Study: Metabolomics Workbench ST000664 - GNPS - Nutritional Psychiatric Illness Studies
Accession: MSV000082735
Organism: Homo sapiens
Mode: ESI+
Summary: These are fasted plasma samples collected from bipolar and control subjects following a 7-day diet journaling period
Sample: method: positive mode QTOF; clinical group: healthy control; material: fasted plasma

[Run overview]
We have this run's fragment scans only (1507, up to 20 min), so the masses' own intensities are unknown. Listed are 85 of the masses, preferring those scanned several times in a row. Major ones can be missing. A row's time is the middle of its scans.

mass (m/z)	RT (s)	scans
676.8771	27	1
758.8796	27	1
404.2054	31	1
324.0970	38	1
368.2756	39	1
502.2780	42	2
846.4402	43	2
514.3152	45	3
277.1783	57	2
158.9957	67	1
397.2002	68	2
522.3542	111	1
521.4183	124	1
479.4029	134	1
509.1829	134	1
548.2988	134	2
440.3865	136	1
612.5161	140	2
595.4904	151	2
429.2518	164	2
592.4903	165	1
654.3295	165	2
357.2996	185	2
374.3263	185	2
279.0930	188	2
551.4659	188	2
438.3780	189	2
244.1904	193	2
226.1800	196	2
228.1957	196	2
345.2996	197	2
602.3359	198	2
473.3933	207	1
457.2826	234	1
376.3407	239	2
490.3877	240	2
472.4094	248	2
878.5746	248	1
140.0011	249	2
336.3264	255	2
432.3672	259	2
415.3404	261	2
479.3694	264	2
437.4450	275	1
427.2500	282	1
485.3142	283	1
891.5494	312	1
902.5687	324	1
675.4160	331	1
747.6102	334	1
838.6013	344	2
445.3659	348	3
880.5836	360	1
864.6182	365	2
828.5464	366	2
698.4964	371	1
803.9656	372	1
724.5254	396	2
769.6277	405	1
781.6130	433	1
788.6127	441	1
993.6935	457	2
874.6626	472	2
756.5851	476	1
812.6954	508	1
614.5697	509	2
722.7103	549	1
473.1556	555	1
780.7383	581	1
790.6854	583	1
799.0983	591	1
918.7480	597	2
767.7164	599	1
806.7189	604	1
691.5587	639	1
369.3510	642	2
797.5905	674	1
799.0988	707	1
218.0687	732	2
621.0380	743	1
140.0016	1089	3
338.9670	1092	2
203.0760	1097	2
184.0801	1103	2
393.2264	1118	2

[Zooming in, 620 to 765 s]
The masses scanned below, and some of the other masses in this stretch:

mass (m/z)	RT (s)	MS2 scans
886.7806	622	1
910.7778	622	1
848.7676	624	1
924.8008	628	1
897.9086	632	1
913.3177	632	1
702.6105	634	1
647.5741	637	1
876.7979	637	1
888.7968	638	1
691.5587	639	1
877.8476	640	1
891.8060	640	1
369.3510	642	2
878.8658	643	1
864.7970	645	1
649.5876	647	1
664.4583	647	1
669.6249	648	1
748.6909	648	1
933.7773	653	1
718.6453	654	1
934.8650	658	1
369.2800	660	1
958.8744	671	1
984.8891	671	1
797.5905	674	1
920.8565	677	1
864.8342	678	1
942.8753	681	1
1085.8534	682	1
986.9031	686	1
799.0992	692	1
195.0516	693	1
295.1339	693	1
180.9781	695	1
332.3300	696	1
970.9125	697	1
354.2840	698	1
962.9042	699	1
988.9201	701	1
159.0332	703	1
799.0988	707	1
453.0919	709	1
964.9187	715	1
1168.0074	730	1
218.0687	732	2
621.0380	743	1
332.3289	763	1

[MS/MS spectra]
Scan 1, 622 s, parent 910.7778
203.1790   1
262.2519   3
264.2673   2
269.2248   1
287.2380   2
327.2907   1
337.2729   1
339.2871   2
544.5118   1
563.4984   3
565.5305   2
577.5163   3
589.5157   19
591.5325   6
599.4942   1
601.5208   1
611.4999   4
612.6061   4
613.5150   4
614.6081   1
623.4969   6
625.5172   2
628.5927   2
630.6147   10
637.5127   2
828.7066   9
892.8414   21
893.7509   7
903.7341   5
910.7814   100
Composition C58H104NO6+; not identified further. Estimated probability 0.97. Class: Glycerolipids. A better scan would help confirm this.
Peak formulas, by exact mass: m/z 910.7814 precursor; m/z 828.7066 C52H94NO6+ (C6H10 lost); m/z 630.6147 C42H80NO2+; m/z 628.5927 C38H78NO5+; m/z 625.5172 C41H69O4+; m/z 613.5150 C40H69O4+; m/z 612.6061 C42H78NO+; m/z 611.4999 C40H67O4+; m/z 601.5208 C39H69O4+; m/z 591.5325 C38H71O4+; m/z 589.5157 C38H69O4+; m/z 577.5163 C37H69O4+; m/z 565.5305 C40H69O+; m/z 544.5118 C36H66NO2+; m/z 339.2871 C21H39O3+; m/z 337.2729 C21H37O3+; m/z 327.2907 C20H39O3+; m/z 287.2380 C20H31O+; m/z 269.2248 C20H29+; m/z 264.2673 C18H34N+; m/z 262.2519 C18H32N+; m/z 203.1790 C15H23+

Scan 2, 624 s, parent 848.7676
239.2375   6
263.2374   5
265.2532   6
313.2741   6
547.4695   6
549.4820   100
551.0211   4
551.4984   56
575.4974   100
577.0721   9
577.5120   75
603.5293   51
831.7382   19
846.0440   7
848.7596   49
Ion formula probably C53H102NO6+. Another ion of the same compound would help confirm this.

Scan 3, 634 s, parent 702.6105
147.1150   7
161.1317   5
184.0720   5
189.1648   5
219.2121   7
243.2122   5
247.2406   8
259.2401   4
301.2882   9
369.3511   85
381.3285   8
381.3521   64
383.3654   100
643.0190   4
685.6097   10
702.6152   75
[M+NH4]+ of C48H76O2; a weak lead is SE 28:1/20:5, CCC=CCC=CCC=CCC=CCC=CCCCC(=O)OC1CCC2(C)C(=CCC3C2CCC2(C)C(C(C)CCC(C)C(C)C)CCC32)C1 or something close to it. Estimated probability 0.53. Class: Steroids and steroid derivatives.
Peak formulas, by exact mass: m/z 702.6152 precursor; m/z 383.3654 C28H47+; m/z 381.3521 C28H45+; m/z 369.3511 C27H45+; m/z 301.2882 C22H37+; m/z 259.2401 C19H31+; m/z 247.2406 C18H31+; m/z 243.2122 C18H27+; m/z 219.2121 C16H27+; m/z 189.1648 C14H21+; m/z 161.1317 C12H17+

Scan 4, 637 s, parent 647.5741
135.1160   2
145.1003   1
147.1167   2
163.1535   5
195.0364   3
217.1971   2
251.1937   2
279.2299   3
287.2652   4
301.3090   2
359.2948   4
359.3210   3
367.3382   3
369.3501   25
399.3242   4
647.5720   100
C45H75O2+; most likely C45H74O2 as [M+H]+. No structure assigned. Estimated probability 0.79. Class: Steroids and steroid derivatives.
Peak formulas, by exact mass: m/z 647.5720 precursor; m/z 399.3242 C27H43O2+; m/z 369.3501 C27H45+; m/z 367.3382 C27H43+; m/z 359.2948 C24H39O2+; m/z 301.3090 C19H41O2+; m/z 279.2299 C18H31O2+; m/z 217.1971 C16H25+; m/z 147.1167 C11H15+; m/z 145.1003 C11H13+; m/z 135.1160 C10H15+

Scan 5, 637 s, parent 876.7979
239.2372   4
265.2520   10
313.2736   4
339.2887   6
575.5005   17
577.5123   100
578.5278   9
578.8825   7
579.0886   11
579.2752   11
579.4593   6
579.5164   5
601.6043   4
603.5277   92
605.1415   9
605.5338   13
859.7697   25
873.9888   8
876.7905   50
Composition C55H106NO6+; not identified further. Estimated probability 0.99.
Peak formulas, by exact mass: m/z 859.7697 C55H103O6+ (NH3 lost); m/z 579.4593 C35H63O6+; m/z 575.5005 C37H67O4+; m/z 339.2887 C21H39O3+; m/z 313.2736 C19H37O3+; m/z 265.2520 C18H33O+; m/z 239.2372 C16H31O+

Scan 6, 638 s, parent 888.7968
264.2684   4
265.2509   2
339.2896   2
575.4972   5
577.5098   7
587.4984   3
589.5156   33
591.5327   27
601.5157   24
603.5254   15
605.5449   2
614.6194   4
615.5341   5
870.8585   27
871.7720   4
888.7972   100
Composition C56H106NO6+; not identified further. Estimated probability 1.00. Class: Glycerolipids.
Peak formulas, by exact mass: m/z 888.7972 precursor; m/z 871.7720 C56H103O6+ (NH3 lost); m/z 615.5341 C40H71O4+; m/z 614.6194 C42H80NO+; m/z 601.5157 C39H69O4+; m/z 591.5327 C38H71O4+; m/z 589.5156 C38H69O4+; m/z 339.2896 C21H39O3+; m/z 265.2509 C18H33O+; m/z 264.2684 C18H34N+

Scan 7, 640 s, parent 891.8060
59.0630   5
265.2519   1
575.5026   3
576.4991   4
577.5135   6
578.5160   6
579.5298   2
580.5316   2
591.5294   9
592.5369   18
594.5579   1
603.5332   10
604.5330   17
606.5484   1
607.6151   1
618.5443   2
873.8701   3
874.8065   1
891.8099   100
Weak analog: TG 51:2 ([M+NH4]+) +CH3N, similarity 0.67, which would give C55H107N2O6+.

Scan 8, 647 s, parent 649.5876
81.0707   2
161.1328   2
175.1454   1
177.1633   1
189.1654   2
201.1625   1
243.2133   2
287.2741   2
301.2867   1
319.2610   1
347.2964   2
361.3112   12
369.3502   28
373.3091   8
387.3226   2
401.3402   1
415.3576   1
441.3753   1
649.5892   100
Tentatively the lipid CE 18:2 (C45H76O2, [M+H]+). Estimated probability 0.56.
Peak formulas, by exact mass: m/z 649.5892 precursor; m/z 441.3753 C30H49O2+; m/z 415.3576 C28H47O2+; m/z 401.3402 C27H45O2+; m/z 373.3091 C25H41O2+; m/z 369.3502 C27H45+; m/z 361.3112 C24H41O2+; m/z 347.2964 C23H39O2+; m/z 319.2610 C21H35O2+; m/z 301.2867 C22H37+; m/z 287.2741 C21H35+; m/z 201.1625 C15H21+; m/z 189.1654 C14H21+; m/z 177.1633 C13H21+; m/z 161.1328 C12H17+; m/z 81.0707 C6H9+

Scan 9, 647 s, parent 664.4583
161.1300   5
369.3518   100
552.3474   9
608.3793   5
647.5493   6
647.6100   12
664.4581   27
Ion formula probably C34H66NO11+. This spectrum alone may not be enough to confirm it.

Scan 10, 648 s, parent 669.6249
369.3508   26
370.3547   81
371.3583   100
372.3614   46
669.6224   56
Formula candidates: C44H81N2O2+, score 0.68.

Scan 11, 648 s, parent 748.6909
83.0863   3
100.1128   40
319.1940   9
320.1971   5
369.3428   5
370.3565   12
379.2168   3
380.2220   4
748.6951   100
Ion formula probably C51H90NO2+. Estimated probability 0.43.
Peak formulas, by exact mass: m/z 748.6951 precursor; m/z 83.0863 C6H11+

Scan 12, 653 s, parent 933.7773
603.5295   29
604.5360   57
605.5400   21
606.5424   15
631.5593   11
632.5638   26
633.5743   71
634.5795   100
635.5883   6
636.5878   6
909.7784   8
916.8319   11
Ion formula probably C61H105O6+. A better scan would help confirm this.

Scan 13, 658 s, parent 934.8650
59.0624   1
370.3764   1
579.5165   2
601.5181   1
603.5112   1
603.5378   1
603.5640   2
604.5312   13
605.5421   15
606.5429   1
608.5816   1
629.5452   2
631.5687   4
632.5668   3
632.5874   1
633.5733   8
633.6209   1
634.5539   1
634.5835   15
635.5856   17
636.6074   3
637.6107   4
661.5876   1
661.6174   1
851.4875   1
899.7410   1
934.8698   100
Ion formula probably C59H114NO6+. What was isolated is the M+2 isotope of that ion. Estimated probability 0.77.

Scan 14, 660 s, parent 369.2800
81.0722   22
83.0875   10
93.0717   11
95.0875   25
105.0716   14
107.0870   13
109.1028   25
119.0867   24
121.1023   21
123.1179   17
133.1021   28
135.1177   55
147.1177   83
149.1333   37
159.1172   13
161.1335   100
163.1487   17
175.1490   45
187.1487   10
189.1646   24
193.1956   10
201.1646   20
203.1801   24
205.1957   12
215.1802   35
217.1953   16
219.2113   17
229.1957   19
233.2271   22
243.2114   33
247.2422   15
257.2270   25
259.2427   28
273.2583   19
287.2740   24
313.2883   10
Low-mass fragments fit 163.1487 C12H19+, 161.1335 C12H17+, 159.1172 C12H15+, 149.1333 C11H17+, 147.1177 C11H15+, 135.1177 C10H15+, 133.1021 C10H13+, 123.1179 C9H15+, 121.1023 C9H13+, 119.0867 C9H11+, 107.0870 C8H11+. Formula candidates: C25H37O2+, score 0.23.

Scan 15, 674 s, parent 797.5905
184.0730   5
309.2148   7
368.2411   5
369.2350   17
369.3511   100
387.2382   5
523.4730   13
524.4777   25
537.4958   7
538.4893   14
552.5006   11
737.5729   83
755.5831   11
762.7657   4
Mass differences fit C2H2O to 755.5831, C2H4O2 to 737.5729.

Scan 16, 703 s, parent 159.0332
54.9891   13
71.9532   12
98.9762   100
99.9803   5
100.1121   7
Likely inorganic or metal-containing ion. Estimated probability 0.80.

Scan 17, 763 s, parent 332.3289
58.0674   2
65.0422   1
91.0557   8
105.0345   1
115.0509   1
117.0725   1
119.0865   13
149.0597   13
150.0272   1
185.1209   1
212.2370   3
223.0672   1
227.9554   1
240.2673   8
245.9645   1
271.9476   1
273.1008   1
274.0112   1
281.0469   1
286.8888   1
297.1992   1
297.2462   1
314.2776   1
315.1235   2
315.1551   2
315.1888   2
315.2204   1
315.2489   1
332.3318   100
Ion formula probably C23H42N+.

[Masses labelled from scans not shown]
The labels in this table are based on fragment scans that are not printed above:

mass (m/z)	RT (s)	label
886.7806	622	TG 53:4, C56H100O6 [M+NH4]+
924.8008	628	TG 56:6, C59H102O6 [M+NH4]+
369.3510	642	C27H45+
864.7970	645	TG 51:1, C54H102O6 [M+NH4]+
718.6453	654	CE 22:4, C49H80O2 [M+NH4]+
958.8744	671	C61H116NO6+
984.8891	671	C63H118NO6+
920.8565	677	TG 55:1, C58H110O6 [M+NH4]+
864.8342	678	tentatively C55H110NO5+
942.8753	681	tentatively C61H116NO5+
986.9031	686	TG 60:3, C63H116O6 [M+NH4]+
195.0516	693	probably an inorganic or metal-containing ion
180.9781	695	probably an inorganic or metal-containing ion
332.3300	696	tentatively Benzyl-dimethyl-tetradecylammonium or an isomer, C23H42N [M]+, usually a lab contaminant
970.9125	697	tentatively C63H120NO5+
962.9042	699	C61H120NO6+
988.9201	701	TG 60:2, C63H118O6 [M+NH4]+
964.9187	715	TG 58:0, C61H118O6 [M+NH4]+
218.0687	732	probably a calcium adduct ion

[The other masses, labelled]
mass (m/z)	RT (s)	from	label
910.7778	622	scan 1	probably C58H104NO6+
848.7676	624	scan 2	tentatively C53H102NO6+
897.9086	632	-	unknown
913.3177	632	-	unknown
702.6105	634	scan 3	tentatively SE 28:1/20:5 or an isomer, C48H76O2 [M+NH4]+
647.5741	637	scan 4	probably C45H74O2 [M+H]+
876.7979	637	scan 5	C55H106NO6+
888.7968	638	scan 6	C56H106NO6+
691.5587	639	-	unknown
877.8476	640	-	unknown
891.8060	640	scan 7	unknown
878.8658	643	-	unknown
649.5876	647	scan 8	tentatively CE 18:2, C45H76O2 [M+H]+
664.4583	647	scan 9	tentatively C34H66NO11+
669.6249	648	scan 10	unknown
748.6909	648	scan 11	tentatively C51H90NO2+
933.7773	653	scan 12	tentatively C61H105O6+
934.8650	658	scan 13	perhaps an isotope peak of C59H114NO6+
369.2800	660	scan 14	unknown
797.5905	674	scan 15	unknown
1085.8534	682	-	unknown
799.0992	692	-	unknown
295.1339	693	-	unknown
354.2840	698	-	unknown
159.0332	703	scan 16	probably an inorganic or metal-containing ion
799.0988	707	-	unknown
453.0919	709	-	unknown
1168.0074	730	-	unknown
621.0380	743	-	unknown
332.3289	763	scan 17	tentatively C23H42N+